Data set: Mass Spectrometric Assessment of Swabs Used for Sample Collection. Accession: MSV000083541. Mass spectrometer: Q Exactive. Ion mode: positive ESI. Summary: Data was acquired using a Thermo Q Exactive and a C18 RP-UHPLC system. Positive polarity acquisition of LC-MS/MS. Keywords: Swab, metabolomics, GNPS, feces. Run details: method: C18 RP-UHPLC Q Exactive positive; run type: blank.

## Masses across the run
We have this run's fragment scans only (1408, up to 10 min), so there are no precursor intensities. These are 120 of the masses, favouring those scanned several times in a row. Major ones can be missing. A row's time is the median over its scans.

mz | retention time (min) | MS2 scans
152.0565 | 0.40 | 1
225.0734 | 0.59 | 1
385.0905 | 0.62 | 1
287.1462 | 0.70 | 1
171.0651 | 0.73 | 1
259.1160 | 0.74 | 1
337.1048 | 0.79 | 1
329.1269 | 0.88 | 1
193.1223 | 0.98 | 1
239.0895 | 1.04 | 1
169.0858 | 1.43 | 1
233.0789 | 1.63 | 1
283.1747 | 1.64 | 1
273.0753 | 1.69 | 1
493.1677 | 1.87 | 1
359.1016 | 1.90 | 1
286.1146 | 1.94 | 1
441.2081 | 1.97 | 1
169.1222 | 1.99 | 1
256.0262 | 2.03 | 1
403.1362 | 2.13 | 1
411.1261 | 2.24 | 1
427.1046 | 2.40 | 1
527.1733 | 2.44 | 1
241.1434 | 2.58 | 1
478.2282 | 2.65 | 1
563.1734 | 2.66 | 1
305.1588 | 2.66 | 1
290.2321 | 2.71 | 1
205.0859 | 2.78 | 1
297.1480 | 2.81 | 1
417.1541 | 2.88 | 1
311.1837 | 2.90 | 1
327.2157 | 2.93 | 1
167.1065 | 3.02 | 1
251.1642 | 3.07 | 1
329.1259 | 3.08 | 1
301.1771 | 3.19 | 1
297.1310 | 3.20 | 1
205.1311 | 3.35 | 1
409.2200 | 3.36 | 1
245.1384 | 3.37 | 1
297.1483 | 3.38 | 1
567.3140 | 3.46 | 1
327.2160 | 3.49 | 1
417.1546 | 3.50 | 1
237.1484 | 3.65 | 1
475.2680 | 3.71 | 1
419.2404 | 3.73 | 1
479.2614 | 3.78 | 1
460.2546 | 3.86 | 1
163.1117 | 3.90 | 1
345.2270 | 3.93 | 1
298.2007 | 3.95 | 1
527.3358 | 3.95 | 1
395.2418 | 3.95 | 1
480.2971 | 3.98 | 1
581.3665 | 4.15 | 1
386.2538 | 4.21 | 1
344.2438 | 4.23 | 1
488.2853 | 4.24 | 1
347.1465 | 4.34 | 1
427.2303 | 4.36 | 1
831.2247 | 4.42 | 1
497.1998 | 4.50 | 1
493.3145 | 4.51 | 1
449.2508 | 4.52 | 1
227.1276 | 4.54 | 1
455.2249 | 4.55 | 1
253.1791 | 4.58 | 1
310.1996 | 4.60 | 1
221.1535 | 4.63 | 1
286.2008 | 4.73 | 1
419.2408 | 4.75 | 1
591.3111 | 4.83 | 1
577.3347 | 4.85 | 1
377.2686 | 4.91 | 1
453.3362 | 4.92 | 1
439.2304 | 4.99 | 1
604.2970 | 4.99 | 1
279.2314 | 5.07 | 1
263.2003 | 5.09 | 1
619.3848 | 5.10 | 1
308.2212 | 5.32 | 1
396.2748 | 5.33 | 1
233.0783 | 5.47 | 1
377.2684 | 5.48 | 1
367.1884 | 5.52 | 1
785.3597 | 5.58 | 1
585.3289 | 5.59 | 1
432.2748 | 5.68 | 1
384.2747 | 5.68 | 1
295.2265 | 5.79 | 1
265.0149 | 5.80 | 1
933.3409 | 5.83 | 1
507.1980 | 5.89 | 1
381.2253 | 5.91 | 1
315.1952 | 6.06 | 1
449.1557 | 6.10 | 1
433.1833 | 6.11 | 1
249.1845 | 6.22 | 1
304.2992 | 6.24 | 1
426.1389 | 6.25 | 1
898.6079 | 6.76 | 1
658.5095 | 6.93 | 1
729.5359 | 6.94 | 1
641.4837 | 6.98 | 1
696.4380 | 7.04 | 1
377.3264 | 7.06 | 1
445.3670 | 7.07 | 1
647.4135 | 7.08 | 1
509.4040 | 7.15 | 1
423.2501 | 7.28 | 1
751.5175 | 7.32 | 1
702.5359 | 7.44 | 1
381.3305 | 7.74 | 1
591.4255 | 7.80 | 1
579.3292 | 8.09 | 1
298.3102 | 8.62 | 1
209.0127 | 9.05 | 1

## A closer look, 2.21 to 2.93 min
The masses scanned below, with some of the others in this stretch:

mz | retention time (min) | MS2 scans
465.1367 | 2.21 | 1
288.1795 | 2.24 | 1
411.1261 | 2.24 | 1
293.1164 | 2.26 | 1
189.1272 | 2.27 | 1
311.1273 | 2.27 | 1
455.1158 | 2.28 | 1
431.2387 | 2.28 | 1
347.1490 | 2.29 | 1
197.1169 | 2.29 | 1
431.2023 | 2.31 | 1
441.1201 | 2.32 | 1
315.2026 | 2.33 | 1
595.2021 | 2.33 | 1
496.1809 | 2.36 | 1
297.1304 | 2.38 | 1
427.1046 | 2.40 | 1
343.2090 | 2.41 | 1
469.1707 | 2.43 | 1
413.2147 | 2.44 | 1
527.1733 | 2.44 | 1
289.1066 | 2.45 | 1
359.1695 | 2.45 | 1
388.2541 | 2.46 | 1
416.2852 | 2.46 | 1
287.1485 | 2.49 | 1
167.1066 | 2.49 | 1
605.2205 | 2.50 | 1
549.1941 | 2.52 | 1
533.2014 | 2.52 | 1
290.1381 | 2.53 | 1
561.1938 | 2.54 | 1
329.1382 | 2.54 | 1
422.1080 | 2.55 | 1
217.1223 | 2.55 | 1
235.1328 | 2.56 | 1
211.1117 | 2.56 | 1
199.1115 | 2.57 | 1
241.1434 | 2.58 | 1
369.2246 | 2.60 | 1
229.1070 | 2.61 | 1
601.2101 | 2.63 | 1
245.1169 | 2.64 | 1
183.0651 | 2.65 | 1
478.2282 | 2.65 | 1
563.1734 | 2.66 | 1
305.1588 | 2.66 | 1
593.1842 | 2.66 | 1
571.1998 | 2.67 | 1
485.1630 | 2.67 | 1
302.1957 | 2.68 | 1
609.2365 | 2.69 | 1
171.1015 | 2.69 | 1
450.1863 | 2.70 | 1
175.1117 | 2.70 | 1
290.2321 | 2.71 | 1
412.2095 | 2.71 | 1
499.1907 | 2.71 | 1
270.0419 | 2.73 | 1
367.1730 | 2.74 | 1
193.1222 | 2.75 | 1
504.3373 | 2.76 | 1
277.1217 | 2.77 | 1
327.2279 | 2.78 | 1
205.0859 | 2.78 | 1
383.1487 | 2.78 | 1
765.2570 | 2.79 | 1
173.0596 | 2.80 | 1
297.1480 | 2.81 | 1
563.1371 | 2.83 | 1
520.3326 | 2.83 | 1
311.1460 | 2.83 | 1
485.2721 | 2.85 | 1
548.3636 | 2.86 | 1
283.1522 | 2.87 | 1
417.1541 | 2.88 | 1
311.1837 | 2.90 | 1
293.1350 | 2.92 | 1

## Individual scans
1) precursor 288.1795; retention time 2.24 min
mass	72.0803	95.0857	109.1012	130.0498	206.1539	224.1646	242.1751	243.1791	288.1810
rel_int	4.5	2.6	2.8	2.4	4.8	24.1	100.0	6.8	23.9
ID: Ion C14H26NO5+, likely [M+H]+ of C14H25NO5; structure open.

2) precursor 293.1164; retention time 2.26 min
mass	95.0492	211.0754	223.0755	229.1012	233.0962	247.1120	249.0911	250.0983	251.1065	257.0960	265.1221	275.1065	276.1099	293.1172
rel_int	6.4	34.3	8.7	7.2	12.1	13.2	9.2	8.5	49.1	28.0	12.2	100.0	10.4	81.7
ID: The ion is C19H17O3+.
Structure candidates for C19H16O3 [M+H]+, most likely first: O=C1C=CC=Cc2ccc(O)c(c2)-c2cc(ccc2O)CC1 (in silico), p=13%; O=C1C=CC=CCc2ccc(O)c(c2)-c2cc(ccc2O)C1 (in silico), p=4%; not listed, p=83%

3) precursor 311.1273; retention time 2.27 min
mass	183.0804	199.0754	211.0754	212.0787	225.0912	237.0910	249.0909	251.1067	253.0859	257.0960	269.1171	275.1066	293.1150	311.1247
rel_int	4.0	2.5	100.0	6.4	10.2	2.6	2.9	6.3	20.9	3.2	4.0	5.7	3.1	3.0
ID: The ion is C19H19O4+.

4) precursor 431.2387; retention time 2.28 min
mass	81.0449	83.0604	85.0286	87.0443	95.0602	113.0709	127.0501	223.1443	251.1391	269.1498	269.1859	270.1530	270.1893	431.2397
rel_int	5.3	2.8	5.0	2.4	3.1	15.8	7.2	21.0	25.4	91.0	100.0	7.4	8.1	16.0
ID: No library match. Tentative formulas, best first: C20H35N2O8+, score 0.39. Precursor loses C6H10O5 to 269.1859. Fragments with one fitting formula: 127.0501 C5H7N2O2+, 113.0709 C5H9N2O+, 85.0286 C4H5O2+, 81.0449 C4H5N2+.

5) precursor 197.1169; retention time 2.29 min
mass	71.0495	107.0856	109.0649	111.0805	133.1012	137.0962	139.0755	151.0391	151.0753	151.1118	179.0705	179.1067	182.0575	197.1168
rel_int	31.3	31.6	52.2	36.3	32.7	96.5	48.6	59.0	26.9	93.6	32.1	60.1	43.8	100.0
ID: The ion is C11H17O3+.

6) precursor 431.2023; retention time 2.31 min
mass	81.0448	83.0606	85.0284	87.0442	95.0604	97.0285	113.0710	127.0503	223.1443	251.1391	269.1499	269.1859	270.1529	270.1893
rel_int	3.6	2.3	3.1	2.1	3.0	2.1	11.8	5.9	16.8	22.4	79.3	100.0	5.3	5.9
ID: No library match. No confident formula. Precursor loses C6H10O5 to 269.1499, C6H12O6 to 251.1391. Fragments with one fitting formula: 127.0503 C5H7N2O2+, 113.0710 C5H9N2O+.

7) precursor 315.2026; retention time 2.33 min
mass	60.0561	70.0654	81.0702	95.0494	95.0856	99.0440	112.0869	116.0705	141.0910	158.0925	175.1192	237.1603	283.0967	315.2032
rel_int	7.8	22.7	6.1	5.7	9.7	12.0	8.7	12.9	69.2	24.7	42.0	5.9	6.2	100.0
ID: Ion C14H27N4O4+, likely [M+H]+ of C14H26N4O4; structure open. Likely class: Carboxylic acids and derivatives.
Structure candidates for C14H26N4O4 [M+H]+, most likely first: CCCCC(=O)CCC(=O)NC(CCCNC(=N)N)C(=O)O (in silico), p=17%; not listed, p=83%

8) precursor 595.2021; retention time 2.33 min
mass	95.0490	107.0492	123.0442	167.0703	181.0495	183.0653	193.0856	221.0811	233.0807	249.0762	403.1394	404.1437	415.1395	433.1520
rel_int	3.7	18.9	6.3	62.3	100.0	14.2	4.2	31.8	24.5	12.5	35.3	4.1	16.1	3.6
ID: The ion is C28H35O14+. Likely class: Lignan glycosides.

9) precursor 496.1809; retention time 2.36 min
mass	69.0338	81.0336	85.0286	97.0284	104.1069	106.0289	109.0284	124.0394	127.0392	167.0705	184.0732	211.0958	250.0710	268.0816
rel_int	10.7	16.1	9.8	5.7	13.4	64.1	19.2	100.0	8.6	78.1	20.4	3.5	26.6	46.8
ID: The ion is C23H30NO11+.

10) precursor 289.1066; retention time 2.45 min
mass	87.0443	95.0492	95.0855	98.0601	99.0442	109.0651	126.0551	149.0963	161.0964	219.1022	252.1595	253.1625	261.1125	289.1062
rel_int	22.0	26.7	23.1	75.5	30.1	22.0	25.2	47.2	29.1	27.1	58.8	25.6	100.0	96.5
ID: The ion is C16H17O5+.

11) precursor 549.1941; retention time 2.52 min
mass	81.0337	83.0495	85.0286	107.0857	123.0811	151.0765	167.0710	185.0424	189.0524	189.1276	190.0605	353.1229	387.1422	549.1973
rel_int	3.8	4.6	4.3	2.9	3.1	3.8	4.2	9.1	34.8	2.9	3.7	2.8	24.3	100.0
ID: The ion is C25H34NaO12+.

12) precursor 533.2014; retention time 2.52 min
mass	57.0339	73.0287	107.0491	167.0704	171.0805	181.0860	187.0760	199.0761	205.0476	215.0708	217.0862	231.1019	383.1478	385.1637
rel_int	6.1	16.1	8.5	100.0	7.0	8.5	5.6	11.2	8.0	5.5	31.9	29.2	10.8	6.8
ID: The ion is C27H33O11+.

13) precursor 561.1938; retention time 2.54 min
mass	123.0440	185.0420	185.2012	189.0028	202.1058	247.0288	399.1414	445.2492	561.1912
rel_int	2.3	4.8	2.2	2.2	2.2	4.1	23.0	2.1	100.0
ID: Ion C26H34NaO12+, likely [M+Na]+ of C26H34O12; structure open.
Structure candidates for C26H34O12 [M+Na]+, most likely first: Diosbulbinoside F, COC(=O)C1CC(O)CC2C1=C(OC1OC(CO)C(O)C(O)C1O)CC1C(=O)OC(c3ccoc3)CC12C, p=27%; Olivil 4'-O-glucoside, COc1cc(C2OCC(O)(Cc3ccc(OC4OC(CO)C(O)C(O)C4O)c(OC)c3)C2CO)ccc1O, p=5%; olivil 4-O-glucopyranoside, COc1cc(CC2(O)COC(c3ccc(OC4OC(CO)C(O)C(O)C4O)c(OC)c3)C2CO)ccc1O, p=4%; not listed, p=64%

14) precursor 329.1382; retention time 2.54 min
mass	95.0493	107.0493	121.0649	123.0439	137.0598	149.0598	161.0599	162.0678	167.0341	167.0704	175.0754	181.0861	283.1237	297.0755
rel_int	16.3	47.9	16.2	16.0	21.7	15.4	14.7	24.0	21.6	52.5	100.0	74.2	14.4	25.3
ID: The ion is C19H21O5+.

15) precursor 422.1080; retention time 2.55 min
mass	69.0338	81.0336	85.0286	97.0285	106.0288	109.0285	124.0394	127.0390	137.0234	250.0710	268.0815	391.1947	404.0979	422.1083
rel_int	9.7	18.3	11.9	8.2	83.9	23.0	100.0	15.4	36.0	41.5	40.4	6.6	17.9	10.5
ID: The ion is C19H20NO10+.

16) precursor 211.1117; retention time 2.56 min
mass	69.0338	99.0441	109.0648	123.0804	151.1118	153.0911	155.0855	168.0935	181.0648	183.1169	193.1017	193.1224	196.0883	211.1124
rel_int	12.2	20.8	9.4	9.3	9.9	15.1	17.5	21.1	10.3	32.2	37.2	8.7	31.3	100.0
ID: The ion is C15H15O+.

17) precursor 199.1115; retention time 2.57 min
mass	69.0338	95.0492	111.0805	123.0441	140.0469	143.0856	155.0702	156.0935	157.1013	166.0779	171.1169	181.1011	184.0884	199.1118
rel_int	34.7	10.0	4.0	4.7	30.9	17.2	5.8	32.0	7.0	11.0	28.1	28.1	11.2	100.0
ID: The ion is C14H15O+.

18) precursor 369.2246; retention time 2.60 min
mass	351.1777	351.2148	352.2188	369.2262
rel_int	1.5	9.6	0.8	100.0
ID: Ion C18H34NaO6+, likely [M+Na]+ of C18H34O6; structure open.

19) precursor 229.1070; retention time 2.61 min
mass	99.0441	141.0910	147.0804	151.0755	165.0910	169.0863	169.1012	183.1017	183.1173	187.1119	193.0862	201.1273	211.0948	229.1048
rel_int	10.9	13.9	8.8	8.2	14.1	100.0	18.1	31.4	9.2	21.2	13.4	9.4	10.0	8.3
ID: Ion C11H17O5+, likely [M+H]+ of C11H16O5; structure open.

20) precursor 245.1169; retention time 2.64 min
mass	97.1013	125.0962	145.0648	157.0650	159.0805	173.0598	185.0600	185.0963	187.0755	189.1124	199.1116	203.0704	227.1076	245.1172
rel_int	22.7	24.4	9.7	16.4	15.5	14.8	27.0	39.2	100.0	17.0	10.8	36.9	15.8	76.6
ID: The ion is C15H17O3+.

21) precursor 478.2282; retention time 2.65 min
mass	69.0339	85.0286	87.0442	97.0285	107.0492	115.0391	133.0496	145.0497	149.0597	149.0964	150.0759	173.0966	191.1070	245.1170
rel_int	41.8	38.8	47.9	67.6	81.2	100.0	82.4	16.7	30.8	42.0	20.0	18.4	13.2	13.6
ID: The ion is C21H36NO11+.

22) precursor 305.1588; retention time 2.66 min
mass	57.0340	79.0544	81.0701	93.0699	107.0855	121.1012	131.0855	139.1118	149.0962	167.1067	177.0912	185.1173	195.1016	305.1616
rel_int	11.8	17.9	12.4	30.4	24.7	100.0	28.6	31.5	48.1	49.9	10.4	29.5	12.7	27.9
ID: Ion C14H25O7+, likely [M+H]+ of C14H24O7; structure open.

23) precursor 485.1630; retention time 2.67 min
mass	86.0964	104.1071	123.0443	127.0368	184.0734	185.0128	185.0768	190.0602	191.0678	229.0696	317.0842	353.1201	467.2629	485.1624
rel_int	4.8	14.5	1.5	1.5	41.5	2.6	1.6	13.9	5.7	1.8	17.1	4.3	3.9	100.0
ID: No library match. No confident formula. Precursor loses C5H8O4 to 353.1201. Fragments with one fitting formula: 104.1071 C5H14NO+, 86.0964 C5H12N+.

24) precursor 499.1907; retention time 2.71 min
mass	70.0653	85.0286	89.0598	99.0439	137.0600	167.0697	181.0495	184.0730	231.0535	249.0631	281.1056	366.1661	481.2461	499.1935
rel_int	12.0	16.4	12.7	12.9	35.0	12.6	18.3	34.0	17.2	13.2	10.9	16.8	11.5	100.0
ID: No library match. No confident formula. Fragments with one fitting formula: 137.0600 C8H9O2+, 99.0439 C5H7O2+, 89.0598 C4H9O2+, 85.0286 C4H5O2+, 70.0653 C4H8N+.

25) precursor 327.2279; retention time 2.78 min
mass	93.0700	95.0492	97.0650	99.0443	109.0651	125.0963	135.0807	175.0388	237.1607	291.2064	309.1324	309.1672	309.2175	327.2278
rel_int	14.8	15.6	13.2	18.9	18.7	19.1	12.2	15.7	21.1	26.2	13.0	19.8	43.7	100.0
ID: Ion formula probably C17H31N2O4+.

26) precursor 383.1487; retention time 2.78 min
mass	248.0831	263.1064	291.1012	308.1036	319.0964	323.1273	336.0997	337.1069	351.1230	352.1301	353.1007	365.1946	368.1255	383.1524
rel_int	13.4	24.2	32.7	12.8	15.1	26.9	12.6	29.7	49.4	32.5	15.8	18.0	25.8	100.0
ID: The ion is C22H23O6+.

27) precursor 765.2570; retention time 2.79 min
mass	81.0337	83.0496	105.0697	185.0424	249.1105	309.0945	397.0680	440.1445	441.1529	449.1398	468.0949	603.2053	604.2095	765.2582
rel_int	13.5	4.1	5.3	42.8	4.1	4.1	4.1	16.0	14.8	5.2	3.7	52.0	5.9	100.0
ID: Formula C34H46O18, ion [M+Na]+. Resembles Eleutheroside E (COc1cc(C2OCC3C(c4cc(OC)c(OC5OC(CO)C(O)C(O)C5O)c(OC)c4)OCC23)cc(OC)c1OC1OC(CO)C(O)C(O)C1O) but not peak for peak; possibly an isomer. Class: Lignans, neolignans and related compounds > Lignan glycosides.

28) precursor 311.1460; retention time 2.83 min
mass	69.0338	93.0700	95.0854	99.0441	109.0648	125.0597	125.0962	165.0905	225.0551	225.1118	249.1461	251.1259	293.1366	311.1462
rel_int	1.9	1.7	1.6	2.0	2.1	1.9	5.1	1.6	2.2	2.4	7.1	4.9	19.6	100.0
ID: Ion C14H24NaO6+, likely [M+Na]+ of C14H24O6; structure open.
Structure candidates for C14H24O6 [M+Na]+, most likely first: 3,10-dihydroxy-4,9-dimethyldodec-6-enedioic acid, CC(CC=CCC(C)C(O)CC(=O)O)C(O)CC(=O)O, p=27%; not listed, p=73%

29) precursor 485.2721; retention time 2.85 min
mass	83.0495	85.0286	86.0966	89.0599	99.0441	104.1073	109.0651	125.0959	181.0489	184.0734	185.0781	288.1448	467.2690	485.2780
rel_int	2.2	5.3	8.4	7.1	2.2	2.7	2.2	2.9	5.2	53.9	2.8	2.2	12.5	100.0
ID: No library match. No confident formula. Fragments with one fitting formula: 104.1073 C5H14NO+, 89.0599 C4H9O2+, 86.0966 C5H12N+, 85.0286 C4H5O2+.

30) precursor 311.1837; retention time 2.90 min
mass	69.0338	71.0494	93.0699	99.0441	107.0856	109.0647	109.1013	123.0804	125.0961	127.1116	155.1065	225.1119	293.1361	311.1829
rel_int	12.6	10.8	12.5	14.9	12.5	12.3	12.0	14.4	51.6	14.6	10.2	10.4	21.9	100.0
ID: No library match. No confident formula. Fragments with one fitting formula: 127.1116 C8H15O+, 107.0856 C8H11+, 99.0441 C5H7O2+, 93.0699 C7H9+, 69.0338 C4H5O+.

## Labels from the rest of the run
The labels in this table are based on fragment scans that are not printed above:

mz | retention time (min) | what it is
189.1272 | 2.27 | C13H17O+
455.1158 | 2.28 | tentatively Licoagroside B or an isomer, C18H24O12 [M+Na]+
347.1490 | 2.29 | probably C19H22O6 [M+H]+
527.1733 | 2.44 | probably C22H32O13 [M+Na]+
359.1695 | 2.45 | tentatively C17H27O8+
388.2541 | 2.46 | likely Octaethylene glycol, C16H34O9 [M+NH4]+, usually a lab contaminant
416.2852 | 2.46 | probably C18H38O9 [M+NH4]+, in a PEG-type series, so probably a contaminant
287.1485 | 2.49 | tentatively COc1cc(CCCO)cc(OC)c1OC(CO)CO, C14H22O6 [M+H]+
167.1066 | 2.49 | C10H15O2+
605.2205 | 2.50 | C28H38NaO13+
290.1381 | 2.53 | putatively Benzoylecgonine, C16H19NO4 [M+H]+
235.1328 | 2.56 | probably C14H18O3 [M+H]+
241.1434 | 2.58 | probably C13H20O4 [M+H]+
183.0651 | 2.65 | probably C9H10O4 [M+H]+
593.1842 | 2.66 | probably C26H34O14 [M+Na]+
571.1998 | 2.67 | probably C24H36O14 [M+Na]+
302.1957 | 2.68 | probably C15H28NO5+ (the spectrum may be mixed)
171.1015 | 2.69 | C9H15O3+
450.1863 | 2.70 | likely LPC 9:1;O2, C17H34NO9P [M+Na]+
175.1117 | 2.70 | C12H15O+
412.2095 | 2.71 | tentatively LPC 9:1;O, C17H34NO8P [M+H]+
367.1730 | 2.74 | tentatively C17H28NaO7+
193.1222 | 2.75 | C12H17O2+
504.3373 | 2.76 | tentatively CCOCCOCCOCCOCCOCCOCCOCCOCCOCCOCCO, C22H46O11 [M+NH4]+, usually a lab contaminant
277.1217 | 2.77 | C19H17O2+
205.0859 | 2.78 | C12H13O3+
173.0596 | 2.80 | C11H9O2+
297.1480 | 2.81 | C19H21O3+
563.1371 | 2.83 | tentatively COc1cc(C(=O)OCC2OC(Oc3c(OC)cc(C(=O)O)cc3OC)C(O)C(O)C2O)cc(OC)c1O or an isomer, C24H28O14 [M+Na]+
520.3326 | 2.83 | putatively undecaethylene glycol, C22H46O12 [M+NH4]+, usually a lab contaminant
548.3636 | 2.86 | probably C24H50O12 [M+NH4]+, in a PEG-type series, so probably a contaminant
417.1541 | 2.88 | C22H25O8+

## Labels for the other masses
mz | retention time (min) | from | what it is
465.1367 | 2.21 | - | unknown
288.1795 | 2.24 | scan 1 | probably C14H25NO5 [M+H]+
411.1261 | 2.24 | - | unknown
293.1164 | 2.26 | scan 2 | C19H17O3+
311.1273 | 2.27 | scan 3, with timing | probably [M+H-2H2O]+ of the molecule that gives 347.1490 (C19H22O6)
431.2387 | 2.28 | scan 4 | unknown
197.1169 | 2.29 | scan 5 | C11H17O3+
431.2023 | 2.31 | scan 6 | unknown
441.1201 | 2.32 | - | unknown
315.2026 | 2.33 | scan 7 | probably C14H26N4O4 [M+H]+
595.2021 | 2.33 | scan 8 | C28H35O14+
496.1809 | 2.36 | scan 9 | C23H30NO11+
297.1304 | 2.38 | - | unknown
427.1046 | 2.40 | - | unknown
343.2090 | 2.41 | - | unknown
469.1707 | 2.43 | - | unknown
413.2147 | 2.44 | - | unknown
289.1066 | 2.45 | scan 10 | C16H17O5+
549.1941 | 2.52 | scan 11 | C25H34NaO12+
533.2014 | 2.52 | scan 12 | C27H33O11+
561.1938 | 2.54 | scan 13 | probably C26H34O12 [M+Na]+
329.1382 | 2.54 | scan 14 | C19H21O5+
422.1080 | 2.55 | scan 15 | C19H20NO10+
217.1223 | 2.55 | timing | probably [M+H-H2O]+ of the molecule that gives 235.1328 (C14H18O3)
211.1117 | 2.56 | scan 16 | C15H15O+
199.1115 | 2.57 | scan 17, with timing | probably [M+H-2H2O]+ of the molecule that gives 235.1328 (C14H18O3)
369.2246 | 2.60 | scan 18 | probably C18H34O6 [M+Na]+
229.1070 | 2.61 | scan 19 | probably C11H16O5 [M+H]+
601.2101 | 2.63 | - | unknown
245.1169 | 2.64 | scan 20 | C15H17O3+
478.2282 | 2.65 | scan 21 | C21H36NO11+
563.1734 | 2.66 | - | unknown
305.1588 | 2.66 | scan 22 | probably C14H24O7 [M+H]+
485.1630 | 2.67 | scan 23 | unknown
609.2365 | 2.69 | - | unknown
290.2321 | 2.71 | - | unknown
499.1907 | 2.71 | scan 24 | unknown
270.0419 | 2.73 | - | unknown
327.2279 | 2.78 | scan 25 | tentatively C17H31N2O4+
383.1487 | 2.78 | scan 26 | C22H23O6+
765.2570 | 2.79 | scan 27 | tentatively Eleutheroside E or an isomer, C34H46O18 [M+Na]+
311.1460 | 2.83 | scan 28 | probably C14H24O6 [M+Na]+
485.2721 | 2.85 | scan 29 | unknown
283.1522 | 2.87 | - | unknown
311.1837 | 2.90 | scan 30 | unknown
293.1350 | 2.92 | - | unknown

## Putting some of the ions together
- At 2.29 min, 2 masses probably come from one molecule, C19H22O6: 347.1490 [M+H]+ and 311.1273 [M+H-2H2O]+.
- At 2.56 min, 3 masses probably come from one molecule, C14H18O3: 235.1328 [M+H]+, 217.1223 [M+H-H2O]+ and 199.1115 [M+H-2H2O]+.